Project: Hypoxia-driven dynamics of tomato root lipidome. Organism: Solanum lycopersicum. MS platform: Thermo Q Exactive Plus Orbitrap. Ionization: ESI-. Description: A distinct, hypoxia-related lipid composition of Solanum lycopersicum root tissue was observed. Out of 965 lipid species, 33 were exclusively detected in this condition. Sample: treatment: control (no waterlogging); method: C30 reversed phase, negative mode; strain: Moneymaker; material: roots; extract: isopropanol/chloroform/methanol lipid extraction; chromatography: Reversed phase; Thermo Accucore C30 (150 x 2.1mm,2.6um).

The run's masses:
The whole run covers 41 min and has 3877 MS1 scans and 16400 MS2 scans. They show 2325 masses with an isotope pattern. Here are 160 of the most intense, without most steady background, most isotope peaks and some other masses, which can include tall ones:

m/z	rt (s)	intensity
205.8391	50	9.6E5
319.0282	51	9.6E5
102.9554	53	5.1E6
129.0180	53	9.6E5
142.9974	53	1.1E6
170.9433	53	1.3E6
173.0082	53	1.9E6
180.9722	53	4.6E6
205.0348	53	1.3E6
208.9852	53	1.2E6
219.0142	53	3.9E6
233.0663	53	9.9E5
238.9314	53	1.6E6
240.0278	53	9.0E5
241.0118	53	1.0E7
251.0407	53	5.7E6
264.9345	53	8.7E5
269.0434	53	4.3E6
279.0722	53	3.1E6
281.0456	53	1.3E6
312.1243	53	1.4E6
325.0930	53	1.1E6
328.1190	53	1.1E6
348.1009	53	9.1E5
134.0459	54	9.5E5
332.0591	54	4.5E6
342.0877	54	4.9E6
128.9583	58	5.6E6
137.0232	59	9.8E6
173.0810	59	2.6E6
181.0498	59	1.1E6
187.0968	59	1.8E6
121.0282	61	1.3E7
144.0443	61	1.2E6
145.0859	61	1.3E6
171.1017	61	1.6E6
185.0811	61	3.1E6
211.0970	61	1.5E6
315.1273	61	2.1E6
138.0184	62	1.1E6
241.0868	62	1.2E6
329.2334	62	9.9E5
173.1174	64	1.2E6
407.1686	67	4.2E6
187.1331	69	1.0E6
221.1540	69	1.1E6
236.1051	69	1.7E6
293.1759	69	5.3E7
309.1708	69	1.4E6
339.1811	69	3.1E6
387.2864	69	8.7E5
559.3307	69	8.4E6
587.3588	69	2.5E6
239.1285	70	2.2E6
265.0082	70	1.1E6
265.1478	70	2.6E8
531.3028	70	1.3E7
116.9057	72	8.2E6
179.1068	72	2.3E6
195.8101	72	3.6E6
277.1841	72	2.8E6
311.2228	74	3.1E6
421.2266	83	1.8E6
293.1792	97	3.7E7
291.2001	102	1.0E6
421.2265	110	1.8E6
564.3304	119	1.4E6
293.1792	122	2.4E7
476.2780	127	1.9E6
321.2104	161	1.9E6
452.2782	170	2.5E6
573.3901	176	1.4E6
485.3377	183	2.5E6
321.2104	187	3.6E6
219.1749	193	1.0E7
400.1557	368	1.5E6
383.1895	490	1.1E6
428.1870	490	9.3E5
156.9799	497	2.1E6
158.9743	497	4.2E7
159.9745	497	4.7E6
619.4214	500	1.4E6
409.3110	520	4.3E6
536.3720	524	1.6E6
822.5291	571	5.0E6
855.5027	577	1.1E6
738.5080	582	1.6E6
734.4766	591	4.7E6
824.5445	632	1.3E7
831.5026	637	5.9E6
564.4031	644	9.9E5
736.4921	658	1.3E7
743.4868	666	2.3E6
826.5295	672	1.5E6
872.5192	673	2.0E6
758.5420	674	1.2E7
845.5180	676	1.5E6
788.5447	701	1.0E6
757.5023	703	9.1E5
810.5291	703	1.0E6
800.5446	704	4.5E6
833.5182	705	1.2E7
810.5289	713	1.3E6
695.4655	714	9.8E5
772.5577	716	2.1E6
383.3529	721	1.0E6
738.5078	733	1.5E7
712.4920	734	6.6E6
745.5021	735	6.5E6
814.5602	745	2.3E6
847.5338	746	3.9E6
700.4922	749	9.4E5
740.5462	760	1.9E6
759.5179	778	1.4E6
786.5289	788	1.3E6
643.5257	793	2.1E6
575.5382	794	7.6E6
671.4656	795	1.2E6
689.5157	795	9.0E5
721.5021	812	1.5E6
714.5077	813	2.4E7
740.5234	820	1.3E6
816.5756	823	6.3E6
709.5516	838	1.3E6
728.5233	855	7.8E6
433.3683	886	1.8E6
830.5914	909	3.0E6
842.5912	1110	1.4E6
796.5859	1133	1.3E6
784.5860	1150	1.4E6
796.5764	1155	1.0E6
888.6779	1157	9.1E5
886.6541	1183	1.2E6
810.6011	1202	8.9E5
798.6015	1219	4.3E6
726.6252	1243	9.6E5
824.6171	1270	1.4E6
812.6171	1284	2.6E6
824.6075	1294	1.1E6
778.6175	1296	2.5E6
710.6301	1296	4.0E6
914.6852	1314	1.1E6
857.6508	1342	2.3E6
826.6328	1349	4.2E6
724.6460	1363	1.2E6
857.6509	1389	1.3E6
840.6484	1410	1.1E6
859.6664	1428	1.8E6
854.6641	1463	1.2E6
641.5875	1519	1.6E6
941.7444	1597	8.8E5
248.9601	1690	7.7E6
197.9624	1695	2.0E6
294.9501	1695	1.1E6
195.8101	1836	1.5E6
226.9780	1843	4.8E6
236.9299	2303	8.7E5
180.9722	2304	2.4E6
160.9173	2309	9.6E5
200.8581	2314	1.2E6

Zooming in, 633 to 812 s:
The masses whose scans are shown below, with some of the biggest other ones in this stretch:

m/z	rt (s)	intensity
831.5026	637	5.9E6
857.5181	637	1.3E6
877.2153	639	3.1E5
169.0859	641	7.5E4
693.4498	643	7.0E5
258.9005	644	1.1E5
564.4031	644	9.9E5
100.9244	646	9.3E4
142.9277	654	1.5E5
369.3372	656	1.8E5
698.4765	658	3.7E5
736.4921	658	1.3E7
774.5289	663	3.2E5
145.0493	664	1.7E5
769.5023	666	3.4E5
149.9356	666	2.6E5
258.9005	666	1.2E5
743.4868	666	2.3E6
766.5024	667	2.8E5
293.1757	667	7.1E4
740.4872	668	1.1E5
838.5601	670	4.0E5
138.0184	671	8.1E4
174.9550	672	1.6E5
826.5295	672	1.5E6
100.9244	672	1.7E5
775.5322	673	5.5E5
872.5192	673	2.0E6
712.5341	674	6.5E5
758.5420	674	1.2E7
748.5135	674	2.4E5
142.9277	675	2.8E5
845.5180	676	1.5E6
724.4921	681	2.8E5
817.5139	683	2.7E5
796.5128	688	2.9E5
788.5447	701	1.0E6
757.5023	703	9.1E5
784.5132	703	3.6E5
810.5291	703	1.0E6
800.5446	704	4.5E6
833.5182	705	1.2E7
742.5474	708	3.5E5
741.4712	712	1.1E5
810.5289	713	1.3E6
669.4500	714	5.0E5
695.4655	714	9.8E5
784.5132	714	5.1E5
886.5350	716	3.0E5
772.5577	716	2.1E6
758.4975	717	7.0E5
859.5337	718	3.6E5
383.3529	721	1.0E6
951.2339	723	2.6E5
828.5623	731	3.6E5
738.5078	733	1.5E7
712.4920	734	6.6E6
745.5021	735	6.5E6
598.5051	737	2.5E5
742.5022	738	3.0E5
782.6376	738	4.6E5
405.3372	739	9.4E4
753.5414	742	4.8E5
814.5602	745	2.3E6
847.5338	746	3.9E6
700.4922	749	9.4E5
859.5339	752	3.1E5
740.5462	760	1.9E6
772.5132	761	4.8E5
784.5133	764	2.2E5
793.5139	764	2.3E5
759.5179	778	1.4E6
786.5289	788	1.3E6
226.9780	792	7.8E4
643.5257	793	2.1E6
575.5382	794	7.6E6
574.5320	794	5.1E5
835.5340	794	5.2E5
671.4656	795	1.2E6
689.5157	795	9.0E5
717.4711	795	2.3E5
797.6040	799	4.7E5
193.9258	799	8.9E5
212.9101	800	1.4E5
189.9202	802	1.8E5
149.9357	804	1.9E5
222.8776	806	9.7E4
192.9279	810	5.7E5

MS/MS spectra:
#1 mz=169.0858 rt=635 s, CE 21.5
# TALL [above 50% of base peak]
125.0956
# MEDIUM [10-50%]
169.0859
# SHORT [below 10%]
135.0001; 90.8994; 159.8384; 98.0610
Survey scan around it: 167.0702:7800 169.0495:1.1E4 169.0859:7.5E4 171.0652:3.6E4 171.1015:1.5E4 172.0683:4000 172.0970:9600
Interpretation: Neutral losses: CO2 to 125.0956. No formula scored well. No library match.

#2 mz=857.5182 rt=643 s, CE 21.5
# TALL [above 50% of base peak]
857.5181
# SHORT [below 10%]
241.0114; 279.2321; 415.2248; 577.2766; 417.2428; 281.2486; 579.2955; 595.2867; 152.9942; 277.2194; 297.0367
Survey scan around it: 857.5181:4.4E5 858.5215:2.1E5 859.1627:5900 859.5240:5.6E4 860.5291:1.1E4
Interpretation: [M-H]- of PI 18:2_18:2, C45H79O13P (rule-based lipid annotation).
Peak assignments: m/z 241.0114 C6H10O8P- | m/z 279.2321 C18H31O2- | m/z 281.2486 C18H33O2- | m/z 415.2248 C21H36O6P- | m/z 417.2428 C28H33O3- | m/z 577.2766 C27H46O11P- | m/z 595.2867 C27H48O12P- | m/z 857.5181 C45H78O13P- (precursor)

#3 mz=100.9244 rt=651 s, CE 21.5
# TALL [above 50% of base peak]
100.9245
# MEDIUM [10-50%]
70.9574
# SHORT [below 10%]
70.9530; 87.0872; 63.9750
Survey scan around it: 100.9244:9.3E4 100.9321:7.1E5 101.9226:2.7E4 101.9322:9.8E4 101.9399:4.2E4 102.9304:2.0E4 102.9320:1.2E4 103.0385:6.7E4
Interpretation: Likely inorganic or metal-containing ion. Confidence 0.65. The spectrum may be mixed.

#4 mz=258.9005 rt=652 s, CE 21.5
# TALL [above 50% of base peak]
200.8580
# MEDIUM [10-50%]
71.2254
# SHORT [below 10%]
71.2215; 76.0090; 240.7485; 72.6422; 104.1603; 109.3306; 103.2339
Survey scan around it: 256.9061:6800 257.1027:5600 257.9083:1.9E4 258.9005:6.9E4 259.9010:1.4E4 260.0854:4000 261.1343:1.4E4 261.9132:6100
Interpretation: Likely inorganic or metal-containing ion. This scan alone may not settle the call. Confidence 0.78.

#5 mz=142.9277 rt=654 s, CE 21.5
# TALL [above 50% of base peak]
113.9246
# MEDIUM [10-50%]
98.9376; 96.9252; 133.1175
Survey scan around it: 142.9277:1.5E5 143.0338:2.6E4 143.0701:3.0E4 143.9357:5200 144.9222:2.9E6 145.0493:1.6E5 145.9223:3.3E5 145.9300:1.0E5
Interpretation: Likely inorganic or metal-containing ion. Confidence 0.65.

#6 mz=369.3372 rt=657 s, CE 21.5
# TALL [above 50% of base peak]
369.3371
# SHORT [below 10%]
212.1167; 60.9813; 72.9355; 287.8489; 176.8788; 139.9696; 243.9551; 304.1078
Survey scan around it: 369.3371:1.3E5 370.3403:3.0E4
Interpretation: Best ion formula, uncertain: C23H45O3-. This scan alone may not settle the call.

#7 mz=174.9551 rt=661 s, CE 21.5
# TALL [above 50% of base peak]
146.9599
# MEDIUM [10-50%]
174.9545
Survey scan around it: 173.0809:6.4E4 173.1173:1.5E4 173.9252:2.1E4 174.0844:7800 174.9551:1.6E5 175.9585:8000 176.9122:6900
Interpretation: Likely inorganic or metal-containing ion. Confidence 0.65.

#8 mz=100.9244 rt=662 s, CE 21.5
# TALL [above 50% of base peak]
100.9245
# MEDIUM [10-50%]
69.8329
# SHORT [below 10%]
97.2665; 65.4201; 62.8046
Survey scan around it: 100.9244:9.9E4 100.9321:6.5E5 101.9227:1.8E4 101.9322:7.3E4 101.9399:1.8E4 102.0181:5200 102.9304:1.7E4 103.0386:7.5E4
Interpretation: Likely inorganic or metal-containing ion. This scan alone may not settle the call. Confidence 0.78. The spectrum may be mixed.

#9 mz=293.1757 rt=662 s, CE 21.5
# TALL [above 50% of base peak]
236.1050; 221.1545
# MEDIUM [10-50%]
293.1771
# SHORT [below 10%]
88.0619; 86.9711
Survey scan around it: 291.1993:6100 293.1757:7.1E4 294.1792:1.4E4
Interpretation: C17H25O4-; most likely C17H26O4 as [M-H]-. No structure assigned. Confidence 0.72. Likely class: Prenol lipids.
Peak assignments: m/z 221.1545 C14H21O2- (loss of C3H4O2) | m/z 236.1050 C13H16O4-• | m/z 293.1771 C17H25O4- (precursor)

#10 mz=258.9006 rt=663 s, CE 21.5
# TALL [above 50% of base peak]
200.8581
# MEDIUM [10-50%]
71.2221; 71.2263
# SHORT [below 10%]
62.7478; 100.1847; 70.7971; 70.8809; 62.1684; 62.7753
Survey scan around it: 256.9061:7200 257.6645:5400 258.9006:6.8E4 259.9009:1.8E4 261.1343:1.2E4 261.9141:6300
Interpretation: Likely inorganic or metal-containing ion. This scan alone may not settle the call. Confidence 0.78.

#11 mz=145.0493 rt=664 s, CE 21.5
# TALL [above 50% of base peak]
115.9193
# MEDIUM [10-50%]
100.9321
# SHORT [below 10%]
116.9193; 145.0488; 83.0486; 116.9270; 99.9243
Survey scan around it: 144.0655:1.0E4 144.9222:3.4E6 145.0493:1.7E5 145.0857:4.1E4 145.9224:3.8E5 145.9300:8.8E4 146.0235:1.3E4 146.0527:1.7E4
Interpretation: Likely inorganic or metal-containing ion. Confidence 0.80. The spectrum may be mixed.

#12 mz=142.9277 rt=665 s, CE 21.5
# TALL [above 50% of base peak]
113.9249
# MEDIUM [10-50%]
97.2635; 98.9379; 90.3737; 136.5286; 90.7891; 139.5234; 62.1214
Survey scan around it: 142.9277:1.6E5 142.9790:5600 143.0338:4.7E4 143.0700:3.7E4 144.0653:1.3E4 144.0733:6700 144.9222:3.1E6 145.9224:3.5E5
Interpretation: Likely inorganic or metal-containing ion. This scan alone may not settle the call. Confidence 0.78.

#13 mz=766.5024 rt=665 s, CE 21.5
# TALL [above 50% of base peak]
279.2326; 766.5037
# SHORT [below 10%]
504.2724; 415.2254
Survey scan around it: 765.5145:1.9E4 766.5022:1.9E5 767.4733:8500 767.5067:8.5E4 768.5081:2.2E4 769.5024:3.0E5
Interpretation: C42H73NO9P-; most likely C42H74NO9P as [M-H]-. No structure assigned. Confidence 0.77. Likely class: Glycerophospholipids.
Peak assignments: m/z 279.2326 C18H31O2- | m/z 415.2254 C21H36O6P- | m/z 504.2724 C24H43NO8P- | m/z 766.5037 C42H73NO9P- (precursor)
Structure candidates for C42H74NO9P [M-H]-, most likely first: CCCCCC=CCC=CCCCCCCCC(=O)OCC(COP(=O)(O)OCCNC=O)OC(=O)CCCCCCCC=CCC=CCCCCC (in silico) (15%) | something else (85%)

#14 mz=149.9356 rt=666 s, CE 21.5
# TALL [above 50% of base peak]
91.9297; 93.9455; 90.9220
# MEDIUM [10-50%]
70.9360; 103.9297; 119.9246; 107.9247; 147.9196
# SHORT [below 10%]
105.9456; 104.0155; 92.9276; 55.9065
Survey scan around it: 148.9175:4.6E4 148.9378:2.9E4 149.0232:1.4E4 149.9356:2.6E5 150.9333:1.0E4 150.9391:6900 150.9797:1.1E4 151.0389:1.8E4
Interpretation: Likely inorganic or metal-containing ion. Confidence 0.80.

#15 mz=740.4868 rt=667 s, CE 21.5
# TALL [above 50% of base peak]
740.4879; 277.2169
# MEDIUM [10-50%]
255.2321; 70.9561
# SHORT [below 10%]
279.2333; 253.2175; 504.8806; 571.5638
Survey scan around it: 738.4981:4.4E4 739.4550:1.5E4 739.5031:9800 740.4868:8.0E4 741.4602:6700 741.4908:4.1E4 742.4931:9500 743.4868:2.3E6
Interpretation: [M-H]- of C40H72NO9P; a weak lead is CCC=CCC=CCC=CCCCCCCCCCC(=O)OCC(COP(=O)(O)OCCNC(=O)CCCCCCCCCCC)OC(=O)CC or something close to it. Confidence 0.52. Likely class: Glycerophospholipids.
Peak assignments: m/z 253.2175 C16H29O2- | m/z 255.2321 C16H31O2- | m/z 277.2169 C18H29O2- | m/z 279.2333 C18H31O2- | m/z 740.4879 C40H71NO9P- (precursor)

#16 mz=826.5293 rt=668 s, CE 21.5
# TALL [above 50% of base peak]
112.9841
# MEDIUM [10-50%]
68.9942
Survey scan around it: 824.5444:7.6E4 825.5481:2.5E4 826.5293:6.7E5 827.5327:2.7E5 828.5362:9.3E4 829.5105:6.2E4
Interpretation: Composition C42H75F3NO11-; not identified further. This ion alone may not settle the call.

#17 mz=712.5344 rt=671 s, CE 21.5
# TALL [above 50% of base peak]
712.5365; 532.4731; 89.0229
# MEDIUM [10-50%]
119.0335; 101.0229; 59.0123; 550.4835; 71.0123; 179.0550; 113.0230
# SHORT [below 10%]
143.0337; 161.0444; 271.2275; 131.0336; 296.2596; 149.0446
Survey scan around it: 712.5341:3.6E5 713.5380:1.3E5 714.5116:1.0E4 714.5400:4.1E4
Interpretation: Composition C40H74NO9-; not identified further.

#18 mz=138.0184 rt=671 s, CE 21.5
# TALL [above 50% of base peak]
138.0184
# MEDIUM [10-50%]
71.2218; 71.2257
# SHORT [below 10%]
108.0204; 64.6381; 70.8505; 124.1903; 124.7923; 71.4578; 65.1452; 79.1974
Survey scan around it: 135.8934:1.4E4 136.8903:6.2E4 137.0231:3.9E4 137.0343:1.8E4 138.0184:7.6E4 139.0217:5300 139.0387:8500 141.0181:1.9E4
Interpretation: Likely inorganic or metal-containing ion. This scan alone may not settle the call. Confidence 0.78.

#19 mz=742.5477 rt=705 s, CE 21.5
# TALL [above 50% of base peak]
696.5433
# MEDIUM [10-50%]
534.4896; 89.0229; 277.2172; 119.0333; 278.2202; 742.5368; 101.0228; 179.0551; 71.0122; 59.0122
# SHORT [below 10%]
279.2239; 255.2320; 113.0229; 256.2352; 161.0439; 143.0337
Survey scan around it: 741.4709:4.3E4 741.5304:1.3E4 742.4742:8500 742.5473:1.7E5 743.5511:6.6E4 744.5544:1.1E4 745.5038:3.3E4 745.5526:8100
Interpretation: Composition C41H76NO10-; not identified further.

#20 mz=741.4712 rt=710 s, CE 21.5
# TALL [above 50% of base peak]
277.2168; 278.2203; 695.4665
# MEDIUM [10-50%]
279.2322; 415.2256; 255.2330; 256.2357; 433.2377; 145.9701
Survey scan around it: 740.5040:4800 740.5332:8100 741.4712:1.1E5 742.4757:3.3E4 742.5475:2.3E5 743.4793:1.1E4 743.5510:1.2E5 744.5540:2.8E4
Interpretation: Composition C40H70O10P-; not identified further. Confidence 0.97. Likely class: Glycerophospholipids.
Peak assignments: m/z 255.2330 C16H31O2- | m/z 277.2168 C18H29O2- | m/z 279.2322 C18H31O2- | m/z 415.2256 C21H36O6P- | m/z 695.4665 C39H68O8P- (loss of CH2O2)

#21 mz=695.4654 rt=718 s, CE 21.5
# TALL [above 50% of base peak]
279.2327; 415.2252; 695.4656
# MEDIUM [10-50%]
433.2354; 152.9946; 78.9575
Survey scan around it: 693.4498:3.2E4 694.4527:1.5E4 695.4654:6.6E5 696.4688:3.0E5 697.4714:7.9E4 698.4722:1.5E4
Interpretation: phosphatidic acid; PA 18:2_18:2; C39H69O8P; [M-H]-.
Peak assignments: m/z 279.2327 C18H31O2- | m/z 415.2252 C21H36O6P- | m/z 433.2354 C21H38O7P- | m/z 695.4656 C39H68O8P- (precursor)

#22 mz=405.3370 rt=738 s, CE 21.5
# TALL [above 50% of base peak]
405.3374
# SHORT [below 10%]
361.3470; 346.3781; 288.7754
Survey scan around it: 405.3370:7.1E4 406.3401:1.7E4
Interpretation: Composition C26H45O3-; not identified further. Confidence 0.95.
Peak assignments: m/z 361.3470 C25H45O- (loss of CO2) | m/z 405.3374 C26H45O3- (precursor)

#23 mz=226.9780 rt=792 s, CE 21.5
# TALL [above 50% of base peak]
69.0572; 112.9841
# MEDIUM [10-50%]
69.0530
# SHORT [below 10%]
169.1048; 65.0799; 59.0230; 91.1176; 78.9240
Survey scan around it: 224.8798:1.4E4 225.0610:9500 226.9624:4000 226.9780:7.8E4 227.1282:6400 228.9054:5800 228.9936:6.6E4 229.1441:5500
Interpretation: Likely inorganic or metal-containing ion. This scan alone may not settle the call. Confidence 0.78.

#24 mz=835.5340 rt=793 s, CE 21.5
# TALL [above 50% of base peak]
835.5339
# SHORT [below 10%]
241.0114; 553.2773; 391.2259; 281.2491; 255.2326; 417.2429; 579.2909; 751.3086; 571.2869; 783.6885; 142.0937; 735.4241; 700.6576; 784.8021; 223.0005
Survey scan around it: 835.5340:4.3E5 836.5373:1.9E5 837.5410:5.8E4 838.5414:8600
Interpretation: phosphatidylinositol; PI 16:0_18:1; C43H81O13P; [M-H]-. Chain lengths come from the fragments; sn-positions and double-bond positions are open.
Peak assignments: m/z 223.0005 C6H8O7P- | m/z 241.0114 C6H10O8P- | m/z 255.2326 C16H31O2- | m/z 281.2491 C18H33O2- | m/z 391.2259 C19H36O6P- | m/z 417.2429 C28H33O3- | m/z 553.2773 C25H46O11P- | m/z 571.2869 C25H48O12P- | m/z 835.5339 C43H80O13P- (precursor)

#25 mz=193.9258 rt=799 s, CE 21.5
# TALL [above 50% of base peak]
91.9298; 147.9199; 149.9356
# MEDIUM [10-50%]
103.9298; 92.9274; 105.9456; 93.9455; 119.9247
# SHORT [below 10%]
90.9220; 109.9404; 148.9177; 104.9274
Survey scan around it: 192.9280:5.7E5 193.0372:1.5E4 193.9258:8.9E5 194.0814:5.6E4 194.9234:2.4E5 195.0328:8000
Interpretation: Likely inorganic or metal-containing ion. Confidence 0.80.

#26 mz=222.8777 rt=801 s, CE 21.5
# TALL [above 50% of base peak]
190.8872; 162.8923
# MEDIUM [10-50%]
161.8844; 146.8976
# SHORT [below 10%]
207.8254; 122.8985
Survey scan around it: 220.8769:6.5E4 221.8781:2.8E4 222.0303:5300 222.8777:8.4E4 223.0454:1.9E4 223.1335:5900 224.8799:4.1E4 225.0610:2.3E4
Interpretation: Likely inorganic or metal-containing ion. Confidence 0.80.

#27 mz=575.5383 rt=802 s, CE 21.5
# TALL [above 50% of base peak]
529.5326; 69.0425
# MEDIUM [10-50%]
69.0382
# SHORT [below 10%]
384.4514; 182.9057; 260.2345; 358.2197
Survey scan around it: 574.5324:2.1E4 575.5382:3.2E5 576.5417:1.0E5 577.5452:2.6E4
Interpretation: Likely inorganic or metal-containing ion. This scan alone may not settle the call. Confidence 0.78.

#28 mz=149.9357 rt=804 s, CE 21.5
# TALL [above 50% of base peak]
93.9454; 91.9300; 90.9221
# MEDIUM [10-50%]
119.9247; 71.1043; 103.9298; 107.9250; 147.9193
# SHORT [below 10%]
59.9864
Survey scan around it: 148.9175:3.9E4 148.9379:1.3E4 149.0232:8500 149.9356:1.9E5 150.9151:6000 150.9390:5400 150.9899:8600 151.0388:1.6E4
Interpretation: Likely inorganic or metal-containing ion. Confidence 0.80.

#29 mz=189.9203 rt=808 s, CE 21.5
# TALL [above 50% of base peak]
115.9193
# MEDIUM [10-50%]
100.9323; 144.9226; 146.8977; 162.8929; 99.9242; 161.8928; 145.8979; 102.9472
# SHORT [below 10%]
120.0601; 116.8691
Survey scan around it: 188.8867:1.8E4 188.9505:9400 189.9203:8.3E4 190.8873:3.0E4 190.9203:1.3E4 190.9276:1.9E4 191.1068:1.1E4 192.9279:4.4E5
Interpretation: Likely inorganic or metal-containing ion. Confidence 0.80.

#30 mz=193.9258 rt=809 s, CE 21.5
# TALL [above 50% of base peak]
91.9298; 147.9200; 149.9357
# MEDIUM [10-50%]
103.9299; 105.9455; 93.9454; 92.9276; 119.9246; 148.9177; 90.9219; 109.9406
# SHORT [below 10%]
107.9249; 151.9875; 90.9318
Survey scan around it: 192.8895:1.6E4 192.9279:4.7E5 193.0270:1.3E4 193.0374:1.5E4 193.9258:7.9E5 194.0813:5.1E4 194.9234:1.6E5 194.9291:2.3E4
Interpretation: Likely inorganic or metal-containing ion. Confidence 0.80.

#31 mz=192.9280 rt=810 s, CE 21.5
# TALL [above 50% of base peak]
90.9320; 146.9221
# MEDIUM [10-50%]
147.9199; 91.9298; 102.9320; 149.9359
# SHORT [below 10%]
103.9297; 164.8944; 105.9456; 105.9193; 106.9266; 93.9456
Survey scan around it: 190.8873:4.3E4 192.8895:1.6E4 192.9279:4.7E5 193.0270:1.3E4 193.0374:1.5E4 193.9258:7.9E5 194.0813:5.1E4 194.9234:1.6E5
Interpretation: Likely inorganic or metal-containing ion. Confidence 0.80.

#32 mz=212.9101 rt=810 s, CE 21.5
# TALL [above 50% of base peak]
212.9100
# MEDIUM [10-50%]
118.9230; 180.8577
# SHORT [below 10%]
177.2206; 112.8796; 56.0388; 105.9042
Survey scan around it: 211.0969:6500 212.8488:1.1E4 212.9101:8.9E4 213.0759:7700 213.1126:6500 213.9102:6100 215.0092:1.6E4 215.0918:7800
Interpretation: Likely inorganic or metal-containing ion. Confidence 0.65.

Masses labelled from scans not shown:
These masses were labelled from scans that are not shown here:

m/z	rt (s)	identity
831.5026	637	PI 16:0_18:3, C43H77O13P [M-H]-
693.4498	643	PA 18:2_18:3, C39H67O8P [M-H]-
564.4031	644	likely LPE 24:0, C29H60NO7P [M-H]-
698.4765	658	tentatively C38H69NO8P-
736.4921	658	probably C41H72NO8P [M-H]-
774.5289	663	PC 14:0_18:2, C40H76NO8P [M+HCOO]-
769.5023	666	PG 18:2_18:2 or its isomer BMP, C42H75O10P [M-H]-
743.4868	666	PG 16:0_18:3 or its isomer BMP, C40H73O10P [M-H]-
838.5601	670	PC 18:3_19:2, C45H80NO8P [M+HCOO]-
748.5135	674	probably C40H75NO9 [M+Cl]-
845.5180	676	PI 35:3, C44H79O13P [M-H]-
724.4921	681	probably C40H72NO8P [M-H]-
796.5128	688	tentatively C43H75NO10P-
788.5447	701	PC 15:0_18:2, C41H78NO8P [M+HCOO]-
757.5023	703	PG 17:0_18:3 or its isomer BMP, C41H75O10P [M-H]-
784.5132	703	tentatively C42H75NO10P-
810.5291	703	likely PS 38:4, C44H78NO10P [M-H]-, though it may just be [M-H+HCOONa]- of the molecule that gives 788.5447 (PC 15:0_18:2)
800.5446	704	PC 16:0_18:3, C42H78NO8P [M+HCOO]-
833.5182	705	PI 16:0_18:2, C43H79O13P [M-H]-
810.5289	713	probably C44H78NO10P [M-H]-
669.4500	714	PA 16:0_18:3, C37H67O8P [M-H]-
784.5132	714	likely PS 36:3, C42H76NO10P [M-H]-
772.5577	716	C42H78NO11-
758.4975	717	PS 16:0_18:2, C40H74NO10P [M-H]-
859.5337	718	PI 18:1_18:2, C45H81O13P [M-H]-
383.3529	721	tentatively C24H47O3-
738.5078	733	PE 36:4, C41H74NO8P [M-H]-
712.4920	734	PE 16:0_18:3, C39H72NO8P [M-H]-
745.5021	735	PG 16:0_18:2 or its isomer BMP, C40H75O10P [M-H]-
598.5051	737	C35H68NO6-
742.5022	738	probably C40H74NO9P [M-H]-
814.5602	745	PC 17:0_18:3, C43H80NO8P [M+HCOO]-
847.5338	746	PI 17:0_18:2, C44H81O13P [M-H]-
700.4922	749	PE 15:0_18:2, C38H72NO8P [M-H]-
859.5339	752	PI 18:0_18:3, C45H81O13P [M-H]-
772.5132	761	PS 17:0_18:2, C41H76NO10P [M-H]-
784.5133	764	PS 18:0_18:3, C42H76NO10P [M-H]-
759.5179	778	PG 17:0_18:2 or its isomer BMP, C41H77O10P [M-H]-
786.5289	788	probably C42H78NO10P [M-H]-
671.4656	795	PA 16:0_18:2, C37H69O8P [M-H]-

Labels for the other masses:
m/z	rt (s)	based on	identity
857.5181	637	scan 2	PI 18:2_18:2, C45H79O13P [M-H]-
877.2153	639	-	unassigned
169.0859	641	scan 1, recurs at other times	unassigned (perhaps background, or a peak's tail)
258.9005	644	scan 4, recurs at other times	probably an inorganic or metal-containing ion (perhaps background, or a peak's tail)
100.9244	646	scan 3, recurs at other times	probably an inorganic or metal-containing ion (perhaps background, or a peak's tail)
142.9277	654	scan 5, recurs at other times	probably an inorganic or metal-containing ion (perhaps background, or a peak's tail)
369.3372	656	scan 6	tentatively C23H45O3-
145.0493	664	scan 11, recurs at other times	probably an inorganic or metal-containing ion (perhaps background, or a peak's tail)
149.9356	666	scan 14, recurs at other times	probably an inorganic or metal-containing ion (perhaps background, or a peak's tail)
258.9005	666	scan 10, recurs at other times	probably an inorganic or metal-containing ion (perhaps background, or a peak's tail)
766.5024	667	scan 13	probably C42H74NO9P [M-H]-
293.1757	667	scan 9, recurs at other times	probably C17H26O4 [M-H]- (perhaps background, or a peak's tail)
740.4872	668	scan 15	tentatively CCC=CCC=CCC=CCCCCCCCCCC(=O)OCC(COP(=O)(O)OCCNC(=O)CCCCCCCCCCC)OC(=O)CC or an isomer, C40H72NO9P [M-H]-
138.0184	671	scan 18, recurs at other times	probably an inorganic or metal-containing ion (perhaps background, or a peak's tail)
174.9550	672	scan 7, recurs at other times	probably an inorganic or metal-containing ion (perhaps background, or a peak's tail)
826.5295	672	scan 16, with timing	probably [M+CF3COO]- of the molecule that gives 748.5135 (C40H75NO9)
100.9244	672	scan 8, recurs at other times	probably an inorganic or metal-containing ion (perhaps background, or a peak's tail)
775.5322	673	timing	probably [M+NO3]- of the molecule that gives 748.5135 (C40H75NO9)
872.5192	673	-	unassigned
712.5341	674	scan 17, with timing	probably [M-H]- of the molecule that gives 748.5135 (C40H75NO9)
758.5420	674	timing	probably [M+HCOO]- of the molecule that gives 748.5135 (C40H75NO9)
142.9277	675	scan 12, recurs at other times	probably an inorganic or metal-containing ion (perhaps background, or a peak's tail)
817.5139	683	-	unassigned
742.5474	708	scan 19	probably C41H76NO10-
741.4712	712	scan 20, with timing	probably [M+HCOO]- of the molecule that gives 695.4655 (PA 18:2_18:2)
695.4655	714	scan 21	PA 18:2_18:2, C39H69O8P [M-H]-
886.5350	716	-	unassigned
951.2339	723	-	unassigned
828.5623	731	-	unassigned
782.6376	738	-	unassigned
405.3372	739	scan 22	C26H45O3-
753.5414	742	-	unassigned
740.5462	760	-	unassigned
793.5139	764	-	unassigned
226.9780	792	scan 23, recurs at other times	probably an inorganic or metal-containing ion (perhaps background, or a peak's tail)
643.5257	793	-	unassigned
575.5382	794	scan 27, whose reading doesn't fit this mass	unassigned
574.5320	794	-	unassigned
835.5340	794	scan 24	PI 16:0_18:1, C43H81O13P [M-H]-
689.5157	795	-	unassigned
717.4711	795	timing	probably [M+HCOO]- of the molecule that gives 671.4656 (PA 16:0_18:2)
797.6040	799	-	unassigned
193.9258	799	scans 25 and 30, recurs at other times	probably an inorganic or metal-containing ion (perhaps background, or a peak's tail)
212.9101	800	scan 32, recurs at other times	probably an inorganic or metal-containing ion (perhaps background, or a peak's tail)
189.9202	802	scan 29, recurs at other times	probably an inorganic or metal-containing ion (perhaps background, or a peak's tail)
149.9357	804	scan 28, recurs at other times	probably an inorganic or metal-containing ion (perhaps background, or a peak's tail)
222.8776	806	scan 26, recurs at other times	probably an inorganic or metal-containing ion (perhaps background, or a peak's tail)
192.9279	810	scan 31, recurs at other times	probably an inorganic or metal-containing ion (perhaps background, or a peak's tail)

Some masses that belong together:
- At 674 s, 5 masses probably come from one molecule, C40H75NO9: 748.5135 [M+Cl]-, 712.5341 [M-H]-, 758.5420 [M+HCOO]-, 775.5322 [M+NO3]- and 826.5295 [M+CF3COO]-.
- At 714 s, 2 masses probably come from one molecule, PA 18:2_18:2 (C39H69O8P): 695.4655 [M-H]- and 741.4712 [M+HCOO]-.
- At 795 s, 2 masses probably come from one molecule, PA 16:0_18:2 (C37H69O8P): 671.4656 [M-H]- and 717.4711 [M+HCOO]-.